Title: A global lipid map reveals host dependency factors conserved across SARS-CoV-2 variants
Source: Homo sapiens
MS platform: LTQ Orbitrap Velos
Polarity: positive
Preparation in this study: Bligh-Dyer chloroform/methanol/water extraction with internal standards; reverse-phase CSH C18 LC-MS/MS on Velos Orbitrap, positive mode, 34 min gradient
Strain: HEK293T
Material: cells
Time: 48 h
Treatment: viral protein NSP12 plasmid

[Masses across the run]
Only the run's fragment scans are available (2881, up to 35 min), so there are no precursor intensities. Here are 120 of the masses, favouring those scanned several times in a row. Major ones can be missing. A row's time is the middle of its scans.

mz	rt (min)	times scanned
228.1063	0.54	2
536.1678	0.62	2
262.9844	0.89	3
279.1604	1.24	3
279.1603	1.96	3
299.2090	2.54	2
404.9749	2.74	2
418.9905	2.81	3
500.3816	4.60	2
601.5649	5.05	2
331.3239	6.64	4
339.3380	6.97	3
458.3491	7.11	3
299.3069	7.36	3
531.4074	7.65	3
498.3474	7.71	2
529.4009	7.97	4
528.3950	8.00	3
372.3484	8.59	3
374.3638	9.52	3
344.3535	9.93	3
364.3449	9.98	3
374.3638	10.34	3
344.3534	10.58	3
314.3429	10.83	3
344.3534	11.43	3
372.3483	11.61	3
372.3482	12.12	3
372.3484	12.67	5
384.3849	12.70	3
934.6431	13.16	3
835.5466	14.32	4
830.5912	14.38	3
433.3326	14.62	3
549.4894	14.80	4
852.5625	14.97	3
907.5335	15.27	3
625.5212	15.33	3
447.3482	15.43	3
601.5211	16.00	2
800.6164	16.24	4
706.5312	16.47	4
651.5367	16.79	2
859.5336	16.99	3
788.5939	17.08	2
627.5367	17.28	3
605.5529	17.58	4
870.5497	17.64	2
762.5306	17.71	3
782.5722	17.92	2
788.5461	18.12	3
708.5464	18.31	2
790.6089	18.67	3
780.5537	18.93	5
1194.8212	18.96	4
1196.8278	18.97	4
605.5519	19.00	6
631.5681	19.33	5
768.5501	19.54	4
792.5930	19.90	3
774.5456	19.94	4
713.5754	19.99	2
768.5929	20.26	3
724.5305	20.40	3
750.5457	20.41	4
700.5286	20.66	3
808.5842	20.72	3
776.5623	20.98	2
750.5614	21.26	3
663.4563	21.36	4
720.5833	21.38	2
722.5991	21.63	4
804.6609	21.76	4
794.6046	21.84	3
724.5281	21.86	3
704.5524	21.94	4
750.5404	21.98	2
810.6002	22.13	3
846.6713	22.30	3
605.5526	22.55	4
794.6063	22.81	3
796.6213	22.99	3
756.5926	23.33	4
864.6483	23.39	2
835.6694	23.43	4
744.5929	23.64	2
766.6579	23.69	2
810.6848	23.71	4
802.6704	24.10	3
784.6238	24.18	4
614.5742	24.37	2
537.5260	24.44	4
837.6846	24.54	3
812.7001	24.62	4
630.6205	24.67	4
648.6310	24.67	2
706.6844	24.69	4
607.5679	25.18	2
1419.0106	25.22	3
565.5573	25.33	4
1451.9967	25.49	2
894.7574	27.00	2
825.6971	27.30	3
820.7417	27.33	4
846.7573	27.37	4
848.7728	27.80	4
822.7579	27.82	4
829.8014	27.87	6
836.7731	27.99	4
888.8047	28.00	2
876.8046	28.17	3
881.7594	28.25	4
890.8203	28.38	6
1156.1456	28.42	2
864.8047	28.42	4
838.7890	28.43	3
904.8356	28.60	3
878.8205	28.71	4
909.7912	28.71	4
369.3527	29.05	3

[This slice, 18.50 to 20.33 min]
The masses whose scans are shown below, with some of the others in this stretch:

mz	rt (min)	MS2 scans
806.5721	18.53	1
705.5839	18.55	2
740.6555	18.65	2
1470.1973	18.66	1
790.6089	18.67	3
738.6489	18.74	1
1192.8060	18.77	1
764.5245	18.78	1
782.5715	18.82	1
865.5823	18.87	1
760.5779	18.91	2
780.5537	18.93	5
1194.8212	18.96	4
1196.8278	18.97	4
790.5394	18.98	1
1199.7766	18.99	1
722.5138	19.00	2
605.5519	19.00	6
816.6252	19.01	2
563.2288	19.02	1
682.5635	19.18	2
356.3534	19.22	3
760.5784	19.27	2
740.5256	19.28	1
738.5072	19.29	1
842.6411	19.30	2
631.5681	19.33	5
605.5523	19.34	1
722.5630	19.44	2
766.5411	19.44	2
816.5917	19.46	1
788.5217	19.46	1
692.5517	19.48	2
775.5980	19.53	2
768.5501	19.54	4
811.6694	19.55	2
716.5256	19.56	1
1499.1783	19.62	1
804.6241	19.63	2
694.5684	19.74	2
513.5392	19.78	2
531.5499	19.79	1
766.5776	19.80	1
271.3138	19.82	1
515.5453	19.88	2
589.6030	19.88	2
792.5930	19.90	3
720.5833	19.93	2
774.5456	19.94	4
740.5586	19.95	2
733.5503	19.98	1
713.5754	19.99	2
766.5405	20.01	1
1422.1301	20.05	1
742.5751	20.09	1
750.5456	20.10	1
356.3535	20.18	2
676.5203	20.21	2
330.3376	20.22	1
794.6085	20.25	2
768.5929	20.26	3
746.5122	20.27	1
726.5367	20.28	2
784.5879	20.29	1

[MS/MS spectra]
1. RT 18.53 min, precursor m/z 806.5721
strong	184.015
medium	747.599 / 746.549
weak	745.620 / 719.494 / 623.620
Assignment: Ion C46H81NO8P+, likely [M+H]+ of C46H80NO8P; structure open. (p = 0.84). Class: Glycerophospholipids. A better scan would help confirm this.
Annotated peaks: 746.549: C44H77NO6P+

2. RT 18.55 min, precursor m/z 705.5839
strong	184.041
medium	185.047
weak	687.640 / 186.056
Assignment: Best ion formula, uncertain: C47H77O4+. A better scan would help confirm this. Some main peaks are unassigned, so the spectrum may be mixed.

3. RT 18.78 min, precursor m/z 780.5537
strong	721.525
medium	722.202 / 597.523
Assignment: Composition C42H80NNaO8P+; not identified further. A better scan would help confirm this. Some main peaks are unassigned, so the spectrum may be mixed.

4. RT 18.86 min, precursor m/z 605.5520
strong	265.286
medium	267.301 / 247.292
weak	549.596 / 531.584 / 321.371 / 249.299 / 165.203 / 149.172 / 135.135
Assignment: Best ion formula, uncertain: C39H73O4+. A better scan would help confirm this. Some main peaks are unassigned, so the spectrum may be mixed.

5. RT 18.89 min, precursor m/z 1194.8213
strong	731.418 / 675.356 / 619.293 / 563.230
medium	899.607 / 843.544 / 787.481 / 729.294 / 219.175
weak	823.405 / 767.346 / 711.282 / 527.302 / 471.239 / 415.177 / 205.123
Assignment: Best ion formula, uncertain: C73H112NO12+. (p = 0.35).
Annotated peaks: 205.123: C13H17O2+ | 219.175: C15H23O+ | 415.177: C23H27O7+ | 471.239: C27H35O7+ | 675.356: C40H51O9+ | 729.294: C41H45O12+ | 731.418: C44H59O9+ | 787.481: C48H67O9+ | 843.544: C52H75O9+ | 899.607: C56H83O9+

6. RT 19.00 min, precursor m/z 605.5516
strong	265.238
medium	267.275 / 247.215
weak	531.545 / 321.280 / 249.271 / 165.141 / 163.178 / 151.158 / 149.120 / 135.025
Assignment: Composition C39H73O4+; not identified further. A better scan would help confirm this. Some main peaks are unassigned, so the spectrum may be mixed.

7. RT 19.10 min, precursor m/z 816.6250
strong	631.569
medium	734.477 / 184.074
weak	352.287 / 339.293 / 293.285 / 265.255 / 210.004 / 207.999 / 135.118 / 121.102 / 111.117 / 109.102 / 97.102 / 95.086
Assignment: Low-mass fragments fit 97.102 C7H13+, 95.086 C7H11+.

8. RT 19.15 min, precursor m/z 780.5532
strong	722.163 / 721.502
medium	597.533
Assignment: Best ion formula, uncertain: C42H80NNaO8P+. A better scan would help confirm this.

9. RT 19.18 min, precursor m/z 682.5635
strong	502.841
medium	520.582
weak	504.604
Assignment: Composition C40H76NO7+; not identified further. A better scan would help confirm this. Some main peaks are unassigned, so the spectrum may be mixed.

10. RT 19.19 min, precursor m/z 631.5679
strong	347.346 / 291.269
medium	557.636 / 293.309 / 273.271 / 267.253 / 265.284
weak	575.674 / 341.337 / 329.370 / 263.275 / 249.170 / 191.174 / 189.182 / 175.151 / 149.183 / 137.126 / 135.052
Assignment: Best ion formula, uncertain: C41H75O4+. Some main peaks are unassigned, so the spectrum may be mixed.

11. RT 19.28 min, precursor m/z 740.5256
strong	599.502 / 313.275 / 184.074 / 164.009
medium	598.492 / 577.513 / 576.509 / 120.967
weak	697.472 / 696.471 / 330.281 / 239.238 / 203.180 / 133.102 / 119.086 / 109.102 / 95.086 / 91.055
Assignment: Composition C41H75NO8P+; not identified further.

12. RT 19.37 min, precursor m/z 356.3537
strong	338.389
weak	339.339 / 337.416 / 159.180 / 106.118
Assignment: Best ion formula, uncertain: C22H46NO2+. Some main peaks are unassigned, so the spectrum may be mixed.

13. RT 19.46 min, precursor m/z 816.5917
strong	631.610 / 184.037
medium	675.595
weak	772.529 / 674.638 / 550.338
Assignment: Best ion formula, uncertain: C48H83NO7P+. A better scan would help confirm this.

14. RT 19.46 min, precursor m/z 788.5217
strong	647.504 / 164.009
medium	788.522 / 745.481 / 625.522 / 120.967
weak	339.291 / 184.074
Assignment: Best ion formula, uncertain: C43H76NNaO8P+. (p = 0.84). Class: Glycerophospholipids.
Annotated peaks: 164.009: C2H8NNaO4P+ | 339.291: C21H39O3+ | 625.522: C41H69O4+ | 745.481: C41H71NaO8P+ | 788.522: precursor

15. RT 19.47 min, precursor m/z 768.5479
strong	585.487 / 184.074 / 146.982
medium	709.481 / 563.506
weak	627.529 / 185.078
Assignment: Best ion formula, uncertain: C43H77NO8P+. What was isolated is the M+2 isotope of that ion.

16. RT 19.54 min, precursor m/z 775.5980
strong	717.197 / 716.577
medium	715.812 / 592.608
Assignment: Best ion formula, uncertain: C42H84N2O8P+. A better scan would help confirm this.

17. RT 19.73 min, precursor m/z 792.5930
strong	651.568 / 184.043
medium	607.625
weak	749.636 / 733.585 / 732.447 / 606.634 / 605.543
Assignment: Best ion formula, uncertain: C46H83NO7P+.

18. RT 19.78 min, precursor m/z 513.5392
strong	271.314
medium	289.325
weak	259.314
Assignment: Reads as inorganic or metal-containing ion. A better scan would help confirm this. (p = 0.78)

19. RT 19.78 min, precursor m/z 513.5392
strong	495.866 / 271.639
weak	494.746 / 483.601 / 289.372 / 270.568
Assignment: Reads as inorganic or metal-containing ion. A better scan would help confirm this. (p = 0.78)

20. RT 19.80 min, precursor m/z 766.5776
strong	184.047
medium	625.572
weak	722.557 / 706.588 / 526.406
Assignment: Best ion formula, uncertain: C44H81NO7P+. A better scan would help confirm this. Some main peaks are unassigned, so the spectrum may be mixed.

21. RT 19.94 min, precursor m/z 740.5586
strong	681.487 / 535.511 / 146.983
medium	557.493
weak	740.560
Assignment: A weak lead: PC O-32:1, C40H80NO7P, [M+Na]+. (p = 0.55).
Annotated peaks: 146.983: C2H5NaO4P+ | 535.511: C35H67O3+ | 681.487: C37H71NaO7P+ | 740.560: precursor

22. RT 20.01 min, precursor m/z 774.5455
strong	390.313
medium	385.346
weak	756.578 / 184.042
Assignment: Best ion formula, uncertain: C45H77NO7P+. A better scan would help confirm this.

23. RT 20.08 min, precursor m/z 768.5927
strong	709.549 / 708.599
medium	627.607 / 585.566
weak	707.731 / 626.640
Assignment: Best ion formula, uncertain: C44H83NO7P+.

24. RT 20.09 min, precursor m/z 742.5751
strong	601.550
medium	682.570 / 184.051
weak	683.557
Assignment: Best ion formula, uncertain: C42H81NO7P+. A better scan would help confirm this. (p = 0.81)

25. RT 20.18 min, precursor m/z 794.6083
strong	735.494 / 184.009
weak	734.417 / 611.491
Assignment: Best ion formula, uncertain: C46H85NO7P+.

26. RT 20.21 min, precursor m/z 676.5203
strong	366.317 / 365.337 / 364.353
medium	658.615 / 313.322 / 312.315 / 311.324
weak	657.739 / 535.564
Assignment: Best ion formula, uncertain: C37H73NO7P+. What was isolated is the M+2 isotope of that ion.

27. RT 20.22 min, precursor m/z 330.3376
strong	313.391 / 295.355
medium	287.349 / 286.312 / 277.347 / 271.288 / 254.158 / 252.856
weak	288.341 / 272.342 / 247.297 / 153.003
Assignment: Best ion formula, uncertain: C20H44NO2+. Some main peaks are unassigned, so the spectrum may be mixed.

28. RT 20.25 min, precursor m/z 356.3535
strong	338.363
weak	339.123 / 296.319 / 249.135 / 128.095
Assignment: Composition C22H46NO2+; not identified further. Some main peaks are unassigned, so the spectrum may be mixed.

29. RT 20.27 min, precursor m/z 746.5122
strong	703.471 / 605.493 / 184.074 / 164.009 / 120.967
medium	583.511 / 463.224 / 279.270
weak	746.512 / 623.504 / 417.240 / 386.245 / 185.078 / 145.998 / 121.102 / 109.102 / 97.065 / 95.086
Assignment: Best ion formula, uncertain: C41H74NNaO7P+. (p = 0.71). Class: Glycerophospholipids. A better scan would help confirm this.
Annotated peaks: 95.086: C7H11+ | 97.065: C6H9O+ | 109.102: C8H13+ | 121.102: C9H13+ | 145.998: C2H6NNaO3P+ | 164.009: C2H8NNaO4P+ | 279.270: C19H35O+ | 386.245: C18H38NNaO4P+ | 417.240: C19H39NaO6P+ | 463.224: C23H37NaO6P+ | 583.511: C39H67O3+ | 703.471: C39H69NaO7P+ | 746.512: precursor

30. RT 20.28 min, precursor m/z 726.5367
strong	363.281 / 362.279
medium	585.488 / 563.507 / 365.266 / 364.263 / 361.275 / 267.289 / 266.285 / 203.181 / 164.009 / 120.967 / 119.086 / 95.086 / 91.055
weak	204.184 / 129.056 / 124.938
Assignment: Composition C41H75NO7P+; not identified further. What was isolated is the M+2 isotope of that ion.

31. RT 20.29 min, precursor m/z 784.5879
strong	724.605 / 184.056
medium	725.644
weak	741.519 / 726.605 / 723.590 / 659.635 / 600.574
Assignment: Best ion formula, uncertain: C44H83NO8P+. A better scan would help confirm this. Some main peaks are unassigned, so the spectrum may be mixed.

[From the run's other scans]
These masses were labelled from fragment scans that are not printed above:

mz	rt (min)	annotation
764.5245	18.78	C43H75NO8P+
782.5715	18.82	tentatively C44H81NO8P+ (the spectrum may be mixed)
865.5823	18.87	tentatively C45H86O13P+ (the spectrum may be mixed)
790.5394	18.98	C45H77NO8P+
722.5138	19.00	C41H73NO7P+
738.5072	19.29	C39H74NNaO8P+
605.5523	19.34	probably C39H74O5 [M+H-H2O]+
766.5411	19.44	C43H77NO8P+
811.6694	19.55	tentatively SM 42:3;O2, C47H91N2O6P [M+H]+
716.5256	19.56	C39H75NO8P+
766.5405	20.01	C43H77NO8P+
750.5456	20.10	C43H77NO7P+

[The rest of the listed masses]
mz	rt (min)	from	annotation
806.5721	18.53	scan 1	probably C46H80NO8P [M+H]+
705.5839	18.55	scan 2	tentatively C47H77O4+ (the spectrum may be mixed)
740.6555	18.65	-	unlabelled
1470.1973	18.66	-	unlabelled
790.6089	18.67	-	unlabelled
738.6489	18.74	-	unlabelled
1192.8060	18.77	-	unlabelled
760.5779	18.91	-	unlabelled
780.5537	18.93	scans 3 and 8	probably C42H80NNaO8P+ (the spectrum may be mixed)
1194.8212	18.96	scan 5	tentatively C73H112NO12+
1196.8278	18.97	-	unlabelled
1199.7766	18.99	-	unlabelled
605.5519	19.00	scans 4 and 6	tentatively C39H73O4+ (the spectrum may be mixed)
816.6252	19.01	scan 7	unlabelled
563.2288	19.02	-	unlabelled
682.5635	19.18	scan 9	probably C40H76NO7+ (the spectrum may be mixed)
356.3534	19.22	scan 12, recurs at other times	tentatively C22H46NO2+ (the spectrum may be mixed) (perhaps background, or a peak's tail)
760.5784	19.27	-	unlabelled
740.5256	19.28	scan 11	probably C41H75NO8P+
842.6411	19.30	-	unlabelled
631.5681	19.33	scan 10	tentatively C41H75O4+ (the spectrum may be mixed)
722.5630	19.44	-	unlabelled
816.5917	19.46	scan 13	tentatively C48H83NO7P+
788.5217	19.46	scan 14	tentatively C43H76NNaO8P+
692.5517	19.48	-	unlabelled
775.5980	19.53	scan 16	tentatively C42H84N2O8P+
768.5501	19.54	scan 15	perhaps an isotope peak of C43H77NO8P+
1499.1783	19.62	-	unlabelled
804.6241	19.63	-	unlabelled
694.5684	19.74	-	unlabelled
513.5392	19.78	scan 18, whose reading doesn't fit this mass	unlabelled
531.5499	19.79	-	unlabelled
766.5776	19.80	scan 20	tentatively C44H81NO7P+ (the spectrum may be mixed)
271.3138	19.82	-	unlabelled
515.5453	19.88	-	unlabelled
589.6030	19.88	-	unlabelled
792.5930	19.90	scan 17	tentatively C46H83NO7P+
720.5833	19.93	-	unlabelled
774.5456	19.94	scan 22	tentatively C45H77NO7P+
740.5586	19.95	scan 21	tentatively PC O-32:1, C40H80NO7P [M+Na]+
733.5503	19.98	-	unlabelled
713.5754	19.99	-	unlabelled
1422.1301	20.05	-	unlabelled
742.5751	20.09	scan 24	tentatively C42H81NO7P+
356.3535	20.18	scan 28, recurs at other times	probably C22H46NO2+ (the spectrum may be mixed) (perhaps background, or a peak's tail)
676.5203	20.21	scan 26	perhaps an isotope peak of C37H73NO7P+
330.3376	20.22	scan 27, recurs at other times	tentatively C20H44NO2+ (the spectrum may be mixed) (perhaps background, or a peak's tail)
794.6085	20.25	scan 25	tentatively C46H85NO7P+
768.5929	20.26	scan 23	tentatively C44H83NO7P+
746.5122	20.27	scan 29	tentatively C41H74NNaO7P+
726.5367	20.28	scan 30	perhaps an isotope peak of C41H75NO7P+
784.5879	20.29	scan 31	tentatively C44H83NO8P+ (the spectrum may be mixed)